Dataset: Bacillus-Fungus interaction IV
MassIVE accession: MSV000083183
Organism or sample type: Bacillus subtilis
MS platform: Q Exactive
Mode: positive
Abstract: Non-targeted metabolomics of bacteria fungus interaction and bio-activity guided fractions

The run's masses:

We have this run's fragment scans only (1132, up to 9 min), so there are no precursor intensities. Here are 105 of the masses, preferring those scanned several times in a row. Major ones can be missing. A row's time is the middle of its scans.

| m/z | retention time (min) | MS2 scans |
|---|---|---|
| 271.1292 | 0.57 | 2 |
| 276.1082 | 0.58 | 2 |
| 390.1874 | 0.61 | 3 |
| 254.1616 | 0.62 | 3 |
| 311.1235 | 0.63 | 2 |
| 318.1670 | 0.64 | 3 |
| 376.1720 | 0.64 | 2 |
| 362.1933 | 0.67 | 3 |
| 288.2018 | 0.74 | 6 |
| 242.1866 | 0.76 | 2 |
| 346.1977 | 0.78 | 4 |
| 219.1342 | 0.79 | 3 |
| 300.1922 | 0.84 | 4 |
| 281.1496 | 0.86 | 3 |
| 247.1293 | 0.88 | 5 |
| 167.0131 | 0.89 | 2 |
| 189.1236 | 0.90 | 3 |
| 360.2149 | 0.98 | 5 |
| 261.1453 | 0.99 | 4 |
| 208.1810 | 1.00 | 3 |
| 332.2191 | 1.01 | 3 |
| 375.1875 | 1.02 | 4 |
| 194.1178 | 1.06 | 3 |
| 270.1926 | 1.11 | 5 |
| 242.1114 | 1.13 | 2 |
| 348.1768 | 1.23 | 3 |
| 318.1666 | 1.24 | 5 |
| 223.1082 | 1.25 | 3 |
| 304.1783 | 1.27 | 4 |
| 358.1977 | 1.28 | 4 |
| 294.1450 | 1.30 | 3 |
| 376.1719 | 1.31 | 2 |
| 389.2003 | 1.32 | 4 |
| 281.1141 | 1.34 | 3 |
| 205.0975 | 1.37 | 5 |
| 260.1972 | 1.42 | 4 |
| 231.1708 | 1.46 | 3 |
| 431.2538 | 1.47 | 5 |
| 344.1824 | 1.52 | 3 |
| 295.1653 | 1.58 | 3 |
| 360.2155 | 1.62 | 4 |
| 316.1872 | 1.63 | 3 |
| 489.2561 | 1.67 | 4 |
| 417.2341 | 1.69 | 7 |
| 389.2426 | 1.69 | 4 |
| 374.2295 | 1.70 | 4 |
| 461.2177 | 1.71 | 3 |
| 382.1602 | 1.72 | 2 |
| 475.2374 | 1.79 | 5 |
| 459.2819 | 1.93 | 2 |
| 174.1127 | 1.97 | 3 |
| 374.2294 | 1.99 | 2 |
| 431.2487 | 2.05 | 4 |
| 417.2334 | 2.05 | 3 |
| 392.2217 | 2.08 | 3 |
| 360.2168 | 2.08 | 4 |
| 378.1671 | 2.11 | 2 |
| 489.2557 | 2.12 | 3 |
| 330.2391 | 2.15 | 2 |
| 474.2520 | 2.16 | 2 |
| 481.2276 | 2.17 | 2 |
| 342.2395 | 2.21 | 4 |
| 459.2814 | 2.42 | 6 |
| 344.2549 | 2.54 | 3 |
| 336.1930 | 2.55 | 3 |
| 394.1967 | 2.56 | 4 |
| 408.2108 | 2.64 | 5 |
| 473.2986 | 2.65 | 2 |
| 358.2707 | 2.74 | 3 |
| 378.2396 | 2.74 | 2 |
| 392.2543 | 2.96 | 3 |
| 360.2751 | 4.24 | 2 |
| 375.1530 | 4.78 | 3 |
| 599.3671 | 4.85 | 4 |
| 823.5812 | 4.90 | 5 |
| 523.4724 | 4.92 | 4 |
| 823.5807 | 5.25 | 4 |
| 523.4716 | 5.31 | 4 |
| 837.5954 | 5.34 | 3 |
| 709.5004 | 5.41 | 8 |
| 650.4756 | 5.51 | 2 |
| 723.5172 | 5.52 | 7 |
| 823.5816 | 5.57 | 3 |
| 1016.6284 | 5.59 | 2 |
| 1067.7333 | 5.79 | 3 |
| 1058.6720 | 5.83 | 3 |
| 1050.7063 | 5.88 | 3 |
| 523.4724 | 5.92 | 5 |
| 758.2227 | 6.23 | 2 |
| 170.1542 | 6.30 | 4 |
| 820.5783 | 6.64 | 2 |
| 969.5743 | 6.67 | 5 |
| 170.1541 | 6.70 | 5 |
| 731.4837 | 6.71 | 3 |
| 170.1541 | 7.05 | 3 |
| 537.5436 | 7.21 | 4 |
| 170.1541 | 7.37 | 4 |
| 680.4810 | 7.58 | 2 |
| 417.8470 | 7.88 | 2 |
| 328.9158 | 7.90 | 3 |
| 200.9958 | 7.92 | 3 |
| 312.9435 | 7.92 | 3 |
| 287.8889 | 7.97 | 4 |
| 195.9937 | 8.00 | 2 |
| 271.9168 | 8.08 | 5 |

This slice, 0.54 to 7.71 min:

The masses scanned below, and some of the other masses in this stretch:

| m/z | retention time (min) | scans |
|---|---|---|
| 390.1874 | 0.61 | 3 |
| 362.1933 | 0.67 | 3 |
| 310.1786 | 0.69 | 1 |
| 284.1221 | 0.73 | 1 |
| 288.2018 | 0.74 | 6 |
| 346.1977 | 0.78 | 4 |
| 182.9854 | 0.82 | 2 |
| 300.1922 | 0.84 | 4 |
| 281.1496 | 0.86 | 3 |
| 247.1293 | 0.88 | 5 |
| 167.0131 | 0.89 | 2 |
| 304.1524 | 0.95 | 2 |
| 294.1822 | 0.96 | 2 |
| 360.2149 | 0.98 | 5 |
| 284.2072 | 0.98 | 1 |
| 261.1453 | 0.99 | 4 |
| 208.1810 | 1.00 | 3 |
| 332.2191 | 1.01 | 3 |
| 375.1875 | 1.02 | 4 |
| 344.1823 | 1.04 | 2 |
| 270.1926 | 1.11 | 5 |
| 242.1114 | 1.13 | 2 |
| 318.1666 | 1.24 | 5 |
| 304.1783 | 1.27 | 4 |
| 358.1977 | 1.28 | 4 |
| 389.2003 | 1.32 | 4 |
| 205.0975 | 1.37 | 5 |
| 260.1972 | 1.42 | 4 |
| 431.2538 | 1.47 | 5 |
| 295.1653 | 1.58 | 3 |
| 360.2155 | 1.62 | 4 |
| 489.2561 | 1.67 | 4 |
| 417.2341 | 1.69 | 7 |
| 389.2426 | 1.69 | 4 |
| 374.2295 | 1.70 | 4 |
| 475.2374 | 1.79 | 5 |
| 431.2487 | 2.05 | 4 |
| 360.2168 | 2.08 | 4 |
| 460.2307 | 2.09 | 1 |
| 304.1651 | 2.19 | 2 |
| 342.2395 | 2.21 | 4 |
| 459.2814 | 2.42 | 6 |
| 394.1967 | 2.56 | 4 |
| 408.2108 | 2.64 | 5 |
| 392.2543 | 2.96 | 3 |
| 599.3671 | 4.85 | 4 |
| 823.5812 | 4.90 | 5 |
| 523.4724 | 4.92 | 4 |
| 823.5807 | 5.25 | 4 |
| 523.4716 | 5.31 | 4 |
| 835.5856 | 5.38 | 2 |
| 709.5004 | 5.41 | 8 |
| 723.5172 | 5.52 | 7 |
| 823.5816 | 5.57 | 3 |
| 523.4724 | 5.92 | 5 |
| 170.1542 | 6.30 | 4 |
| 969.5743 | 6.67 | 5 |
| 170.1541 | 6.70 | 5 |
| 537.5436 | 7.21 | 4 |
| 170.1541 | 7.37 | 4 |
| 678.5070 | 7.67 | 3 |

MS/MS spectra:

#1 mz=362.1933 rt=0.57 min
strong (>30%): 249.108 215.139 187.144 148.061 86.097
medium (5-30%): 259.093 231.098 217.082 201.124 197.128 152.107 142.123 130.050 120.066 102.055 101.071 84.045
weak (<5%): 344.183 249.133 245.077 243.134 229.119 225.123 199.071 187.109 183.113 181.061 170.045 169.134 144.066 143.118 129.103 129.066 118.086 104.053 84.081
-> Ion C15H28N3O7+, likely [M+H]+ of C15H27N3O7; structure open. (p = 0.99). Likely class: Polypeptides.
Peaks: 84.045 C4H6NO+; 84.081 C5H10N+; 86.097 C5H12N+; 101.071 C4H9N2O+; 102.055 C4H8NO2+; 118.086 C5H12NO2+; 120.066 C4H10NO3+; 129.066 C5H9N2O2+; 129.103 C6H13N2O+; 130.050 C5H8NO3+; 142.123 C8H16NO+; 144.066 C6H10NO3+; 148.061 C5H10NO4+; 152.107 C9H14NO+; 169.134 C9H17N2O+; 187.144 C9H19N2O2+; 197.128 C10H17N2O2+; 201.124 C9H17N2O3+; 215.139 C10H19N2O3+; 217.082 C8H13N2O5+; 229.119 C10H17N2O4+; 231.098 C9H15N2O5+; 245.077 C9H13N2O6+; 249.108 C9H17N2O6+; 259.093 C10H15N2O6+; 344.183 C15H26N3O6+ loss of H2O
Structure candidates for C15H27N3O7 [M+H]+, most likely first: Leu-Thr-Glu, CC(C)CC(N)C(=O)NC(C(=O)NC(CCC(=O)O)C(=O)O)C(C)O (0.12); Ile-Thr-Glu, CCC(C)C(N)C(=O)NC(C(=O)NC(CCC(=O)O)C(=O)O)C(C)O (0.09); none of these (0.79)

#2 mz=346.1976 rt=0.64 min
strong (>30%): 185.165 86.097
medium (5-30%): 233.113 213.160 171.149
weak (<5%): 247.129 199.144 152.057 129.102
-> Ion C15H28N3O6+, likely [M+H]+ of C15H27N3O6; structure open. (p = 1.00). Likely class: Polypeptides.
Peaks: 86.097 C5H12N+; 171.149 C9H19N2O+; 185.165 C10H21N2O+; 213.160 C11H21N2O2+; 233.113 C9H17N2O5+

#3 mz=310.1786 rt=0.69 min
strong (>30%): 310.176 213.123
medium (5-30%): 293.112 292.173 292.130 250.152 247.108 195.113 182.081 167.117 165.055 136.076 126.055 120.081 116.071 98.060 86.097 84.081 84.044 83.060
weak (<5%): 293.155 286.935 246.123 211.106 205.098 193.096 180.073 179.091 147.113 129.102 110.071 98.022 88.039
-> By mass alone: 136.076 C8H10NO+, 126.055 C6H8NO2+, 120.081 C8H10N+, 116.071 C5H10NO2+, 98.060 C5H8NO+, 86.097 C5H12N+, 84.081 C5H10N+, 84.044 C4H6NO+, 83.060 C4H7N2+. Often a marker: 120.081 (phenylalanine immonium); isomers are possible.

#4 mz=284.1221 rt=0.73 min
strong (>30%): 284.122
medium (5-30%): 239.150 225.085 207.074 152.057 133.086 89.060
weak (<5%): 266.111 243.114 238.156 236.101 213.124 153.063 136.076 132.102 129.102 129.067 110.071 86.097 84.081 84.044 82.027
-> Neutral losses: H2O to 266.111. By mass alone: 132.102 C6H14NO2+, 129.102 C6H13N2O+, 110.071 C5H8N3+, 89.060 C4H9O2+, 86.097 C5H12N+, 84.081 C5H10N+, 84.044 C4H6NO+. Often a marker: 110.071 (histidine immonium), 89.060 (polyethylene glycol unit); isomers are possible.

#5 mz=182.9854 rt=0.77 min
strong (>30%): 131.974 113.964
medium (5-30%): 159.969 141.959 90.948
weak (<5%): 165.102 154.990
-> Reads as inorganic or metal-containing ion. (p = 0.80)

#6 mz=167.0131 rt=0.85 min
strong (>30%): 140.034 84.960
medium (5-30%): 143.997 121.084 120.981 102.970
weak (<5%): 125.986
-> Reads as calcium adduct ion (CaC5H7N2O2+). (p = 0.86)

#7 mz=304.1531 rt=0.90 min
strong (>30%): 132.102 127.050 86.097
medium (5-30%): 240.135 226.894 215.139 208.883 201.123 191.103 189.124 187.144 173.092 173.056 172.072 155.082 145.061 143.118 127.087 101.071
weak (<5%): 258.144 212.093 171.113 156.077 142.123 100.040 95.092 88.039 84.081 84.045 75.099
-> By mass alone: 155.082 C7H11N2O2+, 143.118 C7H15N2O+, 132.102 C6H14NO2+, 127.087 C6H11N2O+, 127.050 C5H7N2O2+, 101.071 C4H9N2O+, 86.097 C5H12N+. Often a marker: 86.097 (leucine or isoleucine immonium); isomers are possible.

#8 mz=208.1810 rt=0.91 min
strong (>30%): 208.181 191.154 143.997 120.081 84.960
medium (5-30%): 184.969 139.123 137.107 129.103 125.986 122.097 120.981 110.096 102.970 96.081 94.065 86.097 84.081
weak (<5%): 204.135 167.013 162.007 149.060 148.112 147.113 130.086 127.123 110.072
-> Neutral losses: NH3 to 191.154. By mass alone: 139.123 C8H15N2+, 137.107 C8H13N2+, 122.097 C8H12N+, 120.081 C8H10N+, 110.096 C7H12N+, 96.081 C6H10N+, 94.065 C6H8N+, 86.097 C5H12N+, 84.081 C5H10N+. Often a marker: 120.081 (phenylalanine immonium), 84.081 (lysine or pipecolate immonium); isomers are possible.

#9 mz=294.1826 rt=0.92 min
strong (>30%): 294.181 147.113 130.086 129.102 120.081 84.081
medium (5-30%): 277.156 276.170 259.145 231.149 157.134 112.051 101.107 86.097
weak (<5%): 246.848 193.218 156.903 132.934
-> [M+H]+ of C15H23N3O3; probably phenylalanyllysine, NCCCCC(NC(=O)C(N)Cc1ccccc1)C(=O)O or a near isomer. (p = 0.73). Likely class: Carboxylic acids and derivatives.
Peaks: 84.081 C5H10N+; 86.097 C5H12N+; 101.107 C5H13N2+; 112.051 C4H6N3O+; 120.081 C8H10N+; 129.102 C6H13N2O+; 130.086 C6H12NO2+; 147.113 C6H15N2O2+; 157.134 C8H17N2O+; 231.149 C14H19N2O+ loss of CH5NO2; 259.145 C15H19N2O2+ loss of H2O + NH3; 276.170 C15H22N3O2+ loss of H2O; 277.156 C15H21N2O3+ loss of NH3; 294.181 precursor

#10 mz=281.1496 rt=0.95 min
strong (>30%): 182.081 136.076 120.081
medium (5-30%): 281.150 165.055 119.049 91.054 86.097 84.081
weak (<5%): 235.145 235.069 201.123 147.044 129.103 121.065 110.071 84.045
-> Ion C14H21N2O4+, likely [M+H]+ of C14H20N2O4; structure open. (p = 0.99). Likely class: Carboxylic acids and derivatives.
Peaks: 84.081 C5H10N+; 86.097 C5H12N+; 91.054 C7H7+; 119.049 C8H7O+; 120.081 C8H10N+; 129.103 C6H13N2O+; 136.076 C8H10NO+; 165.055 C9H9O3+; 182.081 C9H12NO3+ loss of C5H9NO; 235.145 C13H19N2O2+ loss of CH2O2; 281.150 precursor
Structure candidates for C14H20N2O4 [M+H]+, most likely first: Val-Tyr, CC(C)C(N)C(=O)NC(Cc1ccc(O)cc1)C(=O)O (0.13); 2-(5-aminopentanoylamino)-3-(4-hydroxyphenyl)propanoic acid, NCCCCC(=O)NC(Cc1ccc(O)cc1)C(=O)O (0.09); Tyrosyl-Valine, CC(C)C(NC(=O)C(N)Cc1ccc(O)cc1)C(=O)O (0.06); none of these (0.72)

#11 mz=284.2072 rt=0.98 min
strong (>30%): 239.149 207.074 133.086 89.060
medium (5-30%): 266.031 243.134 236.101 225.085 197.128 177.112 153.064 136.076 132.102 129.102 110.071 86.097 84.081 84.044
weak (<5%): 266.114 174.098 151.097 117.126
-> Ion formula probably C12H30NO6+. (p = 0.66).
Peaks: 89.060 C4H9O2+; 133.086 C6H13O3+; 151.097 C6H15O4+; 239.149 C10H23O6+ loss of C2H7N

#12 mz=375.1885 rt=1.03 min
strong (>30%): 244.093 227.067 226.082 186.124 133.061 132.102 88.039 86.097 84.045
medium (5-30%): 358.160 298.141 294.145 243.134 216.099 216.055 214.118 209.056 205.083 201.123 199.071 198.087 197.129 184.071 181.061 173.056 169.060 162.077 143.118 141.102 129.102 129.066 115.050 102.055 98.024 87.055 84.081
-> [M+H]+ of C15H26N4O7; a weak lead is Asp-Gln-Ile, CCC(C)C(NC(=O)C(CCC(N)=O)NC(=O)C(N)CC(=O)O)C(=O)O or something close to it. (p = 0.51).
Peaks: 84.045 C4H6NO+; 84.081 C5H10N+; 86.097 C5H12N+; 87.055 C3H7N2O+; 88.039 C3H6NO2+; 98.024 C4H4NO2+; 102.055 C4H8NO2+; 115.050 C4H7N2O2+; 129.066 C5H9N2O2+; 129.102 C6H13N2O+; 132.102 C6H14NO2+; 133.061 C4H9N2O3+; 141.102 C7H13N2O+; 143.118 C7H15N2O+; 162.077 C6H12NO4+; 169.060 C7H9N2O3+; 173.056 C6H9N2O4+; 181.061 C8H9N2O3+; 184.071 C7H10N3O3+; 186.124 C8H16N3O2+; 197.129 C10H17N2O2+; 198.087 C8H12N3O3+; 199.071 C8H11N2O4+; 201.123 C9H17N2O3+; 205.083 C7H13N2O5+; 214.118 C9H16N3O3+; 216.099 C8H14N3O4+; 226.082 C9H12N3O4+; 227.067 C9H11N2O5+; 243.134 C11H19N2O4+; 244.093 C9H14N3O5+; 294.145 C14H20N3O4+; 298.141 C13H20N3O5+ loss of C2H7NO2; 358.160 C15H24N3O7+ loss of NH3

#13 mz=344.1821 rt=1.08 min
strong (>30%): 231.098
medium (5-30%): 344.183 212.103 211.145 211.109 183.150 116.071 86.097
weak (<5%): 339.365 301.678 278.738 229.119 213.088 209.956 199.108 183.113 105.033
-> [M+H]+ of C15H25N3O6; a weak lead is Ile-Pro-Asp, CCC(C)C(N)C(=O)N1CCCC1C(=O)NC(CC(=O)O)C(=O)O or something close to it. (p = 0.52).
Peaks: 86.097 C5H12N+; 116.071 C5H10NO2+; 183.150 C10H19N2O+; 211.109 C10H15N2O3+; 211.145 C11H19N2O2+; 212.103 C9H14N3O3+; 231.098 C9H15N2O5+; 344.183 precursor
Structure candidates for C15H25N3O6 [M+H]+, most likely first: Ile-Pro-Asp, CCC(C)C(N)C(=O)N1CCCC1C(=O)NC(CC(=O)O)C(=O)O (0.16); Leu-Pro-Asp, CC(C)CC(N)C(=O)N1CCCC1C(=O)NC(CC(=O)O)C(=O)O (0.14); none of these (0.70)

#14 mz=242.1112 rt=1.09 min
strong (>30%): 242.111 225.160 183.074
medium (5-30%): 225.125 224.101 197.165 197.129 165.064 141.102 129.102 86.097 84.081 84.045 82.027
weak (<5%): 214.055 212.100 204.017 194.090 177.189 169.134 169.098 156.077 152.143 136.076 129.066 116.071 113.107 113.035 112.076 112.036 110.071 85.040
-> Ion formula probably C8H17N3NaO4+. (p = 0.59).
Peaks: 82.027 C2H5NNaO+; 84.045 C4H6NO+; 84.081 C5H10N+; 85.040 C3H5N2O+; 86.097 C5H12N+; 112.076 C6H10NO+; 113.107 C6H13N2+; 129.066 C5H9N2O2+; 129.102 C6H13N2O+; 141.102 C7H13N2O+; 165.064 C6H10N2NaO2+ loss of C2H7NO2; 169.098 C8H13N2O2+; 183.074 C6H12N2NaO3+ loss of C2H5NO; 194.090 C7H13N3NaO2+ loss of CH4O2; 224.101 C8H15N3NaO3+ loss of H2O; 242.111 precursor
Structure candidates for C8H17N3O4 [M+Na]+, most likely first: CC(N)C(=O)NC(CO)C(O)C(N)C=O (0.10); none of these (0.90)

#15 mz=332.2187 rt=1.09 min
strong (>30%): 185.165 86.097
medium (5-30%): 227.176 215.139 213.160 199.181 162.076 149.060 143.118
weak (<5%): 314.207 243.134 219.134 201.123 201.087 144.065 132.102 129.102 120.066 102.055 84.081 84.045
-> [M+H]+ of C15H29N3O5; a weak lead is Leu-Val-Thr, CC(C)CC(N)C(=O)NC(C(=O)NC(C(=O)O)C(C)O)C(C)C or something close to it. (p = 0.50). Likely class: Polypeptides.
Peaks: 86.097 C5H12N+; 143.118 C7H15N2O+; 144.065 C6H10NO3+; 149.060 C9H9O2+; 162.076 C6H12NO4+; 185.165 C10H21N2O+; 199.181 C11H23N2O+; 213.160 C11H21N2O2+; 215.139 C10H19N2O3+; 227.176 C12H23N2O2+
Structure candidates for C15H29N3O5 [M+H]+, most likely first: Leu-Val-Thr, CC(C)CC(N)C(=O)NC(C(=O)NC(C(=O)O)C(C)O)C(C)C (0.09); Val-Leu-Thr, CC(C)CC(NC(=O)C(N)C(C)C)C(=O)NC(C(=O)O)C(C)O (0.05); Ile-Val-Thr, CCC(C)C(N)C(=O)NC(C(=O)NC(C(=O)O)C(C)O)C(C)C (0.04); none of these (0.82)

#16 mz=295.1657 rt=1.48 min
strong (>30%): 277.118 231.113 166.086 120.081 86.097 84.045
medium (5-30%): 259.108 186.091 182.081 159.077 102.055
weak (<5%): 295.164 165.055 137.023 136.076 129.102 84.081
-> [M+H]+ of C15H22N2O4; a weak lead is H-Leu-Tyr-OH, CC(C)CC(N)C(=O)NC(Cc1ccc(O)cc1)C(=O)O or something close to it. (p = 0.54). Likely class: Carboxylic acids and derivatives.
Peaks: 84.045 C4H6NO+; 86.097 C5H12N+; 102.055 C4H8NO2+; 120.081 C8H10N+; 136.076 C8H10NO+; 137.023 C7H5O3+; 159.077 C6H11N2O3+; 166.086 C9H12NO2+; 182.081 C9H12NO3+; 186.091 C12H12NO+; 231.113 C13H15N2O2+; 295.164 precursor

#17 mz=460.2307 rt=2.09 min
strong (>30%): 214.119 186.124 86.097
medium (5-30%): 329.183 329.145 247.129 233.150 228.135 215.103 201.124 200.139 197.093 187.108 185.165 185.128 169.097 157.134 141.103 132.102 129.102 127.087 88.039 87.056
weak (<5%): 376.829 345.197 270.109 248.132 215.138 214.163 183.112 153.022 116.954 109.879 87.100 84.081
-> Formula candidates: C21H38N3O4S2+, score 0.18. By mass alone: 169.097 C8H13N2O2+, 157.134 C8H17N2O+, 141.103 C7H13N2O+, 132.102 C6H14NO2+, 129.102 C6H13N2O+, 127.087 C6H11N2O+, 88.039 C3H6NO2+, 87.056 C3H7N2O+, 86.097 C5H12N+. Often a marker: 86.097 (leucine or isoleucine immonium); isomers are possible.

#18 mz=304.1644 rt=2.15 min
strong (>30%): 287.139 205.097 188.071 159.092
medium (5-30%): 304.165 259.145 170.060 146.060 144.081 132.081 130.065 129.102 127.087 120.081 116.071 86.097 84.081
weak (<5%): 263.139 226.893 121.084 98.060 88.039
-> [M+H]+ of C16H21N3O3; a weak lead is tryptophylvaline, CC(C)C(NC(=O)C(N)Cc1c[nH]c2ccccc12)C(=O)O or something close to it. (p = 0.55). Likely class: Carboxylic acids and derivatives.
Peaks: 84.081 C5H10N+; 86.097 C5H12N+; 88.039 C3H6NO2+; 116.071 C5H10NO2+; 120.081 C8H10N+; 127.087 C6H11N2O+; 129.102 C6H13N2O+; 130.065 C9H8N+; 132.081 C9H10N+; 144.081 C10H10N+; 146.060 C9H8NO+; 159.092 C10H11N2+; 170.060 C11H8NO+; 188.071 C11H10NO2+; 205.097 C11H13N2O2+ loss of C5H9NO; 259.145 C15H19N2O2+ loss of CH3NO; 287.139 C16H19N2O3+ loss of NH3; 304.165 precursor

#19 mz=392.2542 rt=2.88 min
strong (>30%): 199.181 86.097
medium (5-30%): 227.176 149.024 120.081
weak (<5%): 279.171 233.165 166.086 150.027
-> [M+H]+ of C21H33N3O4; a weak lead is Leu-Leu-Phe, CC(C)CC(N)C(=O)NC(CC(C)C)C(=O)NC(Cc1ccccc1)C(=O)O or something close to it. (p = 0.52). Likely class: Polypeptides.
Peaks: 86.097 C5H12N+; 120.081 C8H10N+; 149.024 C8H5O3+; 166.086 C9H12NO2+; 199.181 C11H23N2O+; 227.176 C12H23N2O2+; 279.171 C15H23N2O3+
Structure candidates for C21H33N3O4 [M+H]+, most likely first: Leu-Leu-Phe, CC(C)CC(N)C(=O)NC(CC(C)C)C(=O)NC(Cc1ccccc1)C(=O)O (0.21); Ile-Leu-Phe, CCC(C)C(N)C(=O)NC(CC(C)C)C(=O)NC(Cc1ccccc1)C(=O)O (0.05); Leu-Ile-Phe, CCC(C)C(NC(=O)C(N)CC(C)C)C(=O)NC(Cc1ccccc1)C(=O)O (0.05); Ile-Ile-Phe, CCC(C)C(N)C(=O)NC(C(=O)NC(Cc1ccccc1)C(=O)O)C(C)CC (0.04); none of these (0.65)

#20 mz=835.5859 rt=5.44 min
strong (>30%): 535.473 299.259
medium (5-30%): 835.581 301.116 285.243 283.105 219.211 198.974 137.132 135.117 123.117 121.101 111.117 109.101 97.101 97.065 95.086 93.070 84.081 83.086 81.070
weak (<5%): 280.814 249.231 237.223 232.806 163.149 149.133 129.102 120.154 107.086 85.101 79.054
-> By mass alone: 137.132 C10H17+, 135.117 C10H15+, 123.117 C9H15+, 121.101 C9H13+, 111.117 C8H15+, 109.101 C8H13+, 97.101 C7H13+, 97.065 C6H9O+, 95.086 C7H11+, 93.070 C7H9+, 84.081 C5H10N+, 83.086 C6H11+, 81.070 C6H9+. Often a marker: 84.081 (lysine or pipecolate immonium); isomers are possible.

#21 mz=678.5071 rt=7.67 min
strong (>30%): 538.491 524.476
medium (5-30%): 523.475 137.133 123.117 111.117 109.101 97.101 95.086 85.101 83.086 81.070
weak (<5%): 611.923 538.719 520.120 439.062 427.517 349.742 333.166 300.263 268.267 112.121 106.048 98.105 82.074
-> The ion is C36H73NO8P+.

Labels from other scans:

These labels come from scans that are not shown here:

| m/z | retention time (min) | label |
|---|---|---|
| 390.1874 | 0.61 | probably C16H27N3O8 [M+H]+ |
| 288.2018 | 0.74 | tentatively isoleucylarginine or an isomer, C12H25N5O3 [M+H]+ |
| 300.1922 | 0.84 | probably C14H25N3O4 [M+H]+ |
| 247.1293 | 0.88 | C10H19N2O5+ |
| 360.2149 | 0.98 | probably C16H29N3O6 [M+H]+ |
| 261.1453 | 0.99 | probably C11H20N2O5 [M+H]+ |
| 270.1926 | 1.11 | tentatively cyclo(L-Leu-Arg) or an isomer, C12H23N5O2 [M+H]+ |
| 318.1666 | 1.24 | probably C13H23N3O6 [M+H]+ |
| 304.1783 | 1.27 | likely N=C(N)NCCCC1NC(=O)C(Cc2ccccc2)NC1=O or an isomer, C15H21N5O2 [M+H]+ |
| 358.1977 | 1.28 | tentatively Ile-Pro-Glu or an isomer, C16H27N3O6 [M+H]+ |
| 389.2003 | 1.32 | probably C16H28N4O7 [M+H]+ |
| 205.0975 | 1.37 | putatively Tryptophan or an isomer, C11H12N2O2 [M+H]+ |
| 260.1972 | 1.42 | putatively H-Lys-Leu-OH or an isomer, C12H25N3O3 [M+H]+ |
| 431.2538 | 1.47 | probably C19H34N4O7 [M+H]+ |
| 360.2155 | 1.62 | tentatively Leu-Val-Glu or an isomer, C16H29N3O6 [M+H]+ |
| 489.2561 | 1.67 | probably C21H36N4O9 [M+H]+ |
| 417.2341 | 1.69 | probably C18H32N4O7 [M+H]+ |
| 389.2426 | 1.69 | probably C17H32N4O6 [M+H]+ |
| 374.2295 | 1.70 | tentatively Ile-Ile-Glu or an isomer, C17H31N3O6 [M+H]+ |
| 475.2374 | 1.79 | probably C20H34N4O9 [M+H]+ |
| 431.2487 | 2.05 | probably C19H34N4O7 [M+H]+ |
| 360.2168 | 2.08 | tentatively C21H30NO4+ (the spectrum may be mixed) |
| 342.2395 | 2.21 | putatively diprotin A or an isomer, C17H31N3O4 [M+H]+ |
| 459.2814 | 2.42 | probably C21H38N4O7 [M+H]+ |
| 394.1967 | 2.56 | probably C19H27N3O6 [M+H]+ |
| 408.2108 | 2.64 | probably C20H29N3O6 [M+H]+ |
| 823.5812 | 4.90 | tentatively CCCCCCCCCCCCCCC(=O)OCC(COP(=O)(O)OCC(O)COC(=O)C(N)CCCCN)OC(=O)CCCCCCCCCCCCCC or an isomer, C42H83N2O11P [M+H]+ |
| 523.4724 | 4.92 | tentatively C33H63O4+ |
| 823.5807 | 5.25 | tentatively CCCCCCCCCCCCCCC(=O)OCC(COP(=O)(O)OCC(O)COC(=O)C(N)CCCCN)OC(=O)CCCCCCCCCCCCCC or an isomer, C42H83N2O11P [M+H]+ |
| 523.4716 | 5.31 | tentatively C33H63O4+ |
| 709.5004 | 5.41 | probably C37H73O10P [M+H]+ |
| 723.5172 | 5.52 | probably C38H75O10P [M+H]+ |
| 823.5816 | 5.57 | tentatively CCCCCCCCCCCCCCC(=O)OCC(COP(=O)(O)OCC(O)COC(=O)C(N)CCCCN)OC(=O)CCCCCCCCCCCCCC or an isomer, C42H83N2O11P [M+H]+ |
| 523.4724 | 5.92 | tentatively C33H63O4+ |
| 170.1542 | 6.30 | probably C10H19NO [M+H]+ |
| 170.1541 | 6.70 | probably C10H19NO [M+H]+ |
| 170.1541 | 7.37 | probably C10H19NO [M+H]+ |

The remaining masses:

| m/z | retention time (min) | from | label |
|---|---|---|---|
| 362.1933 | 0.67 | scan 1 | probably C15H27N3O7 [M+H]+ |
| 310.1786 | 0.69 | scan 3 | unlabelled |
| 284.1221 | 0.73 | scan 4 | unlabelled |
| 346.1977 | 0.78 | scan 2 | probably C15H27N3O6 [M+H]+ |
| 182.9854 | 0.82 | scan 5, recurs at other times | probably an inorganic or metal-containing ion (perhaps background, or a peak's tail) |
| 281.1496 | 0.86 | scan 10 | probably C14H20N2O4 [M+H]+ |
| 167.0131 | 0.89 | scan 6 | probably a calcium adduct ion |
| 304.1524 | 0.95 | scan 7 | unlabelled |
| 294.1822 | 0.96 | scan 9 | likely phenylalanyllysine or an isomer, C15H23N3O3 [M+H]+ |
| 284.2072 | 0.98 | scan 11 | tentatively C12H30NO6+ |
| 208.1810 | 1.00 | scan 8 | unlabelled |
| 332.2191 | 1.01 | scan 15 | tentatively Leu-Val-Thr or an isomer, C15H29N3O5 [M+H]+ |
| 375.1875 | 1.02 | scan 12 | tentatively Asp-Gln-Ile or an isomer, C15H26N4O7 [M+H]+ |
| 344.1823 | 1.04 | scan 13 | tentatively Ile-Pro-Asp or an isomer, C15H25N3O6 [M+H]+ |
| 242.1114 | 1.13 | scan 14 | tentatively C8H17N3NaO4+ |
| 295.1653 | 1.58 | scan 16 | tentatively H-Leu-Tyr-OH or an isomer, C15H22N2O4 [M+H]+ |
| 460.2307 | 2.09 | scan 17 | unlabelled |
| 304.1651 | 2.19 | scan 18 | tentatively tryptophylvaline or an isomer, C16H21N3O3 [M+H]+ |
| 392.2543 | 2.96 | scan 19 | tentatively Leu-Leu-Phe or an isomer, C21H33N3O4 [M+H]+ |
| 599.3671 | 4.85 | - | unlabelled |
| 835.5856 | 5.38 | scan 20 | unlabelled |
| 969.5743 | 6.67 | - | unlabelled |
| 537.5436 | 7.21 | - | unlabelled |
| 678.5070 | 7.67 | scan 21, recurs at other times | probably C36H73NO8P+ (perhaps background, or a peak's tail) |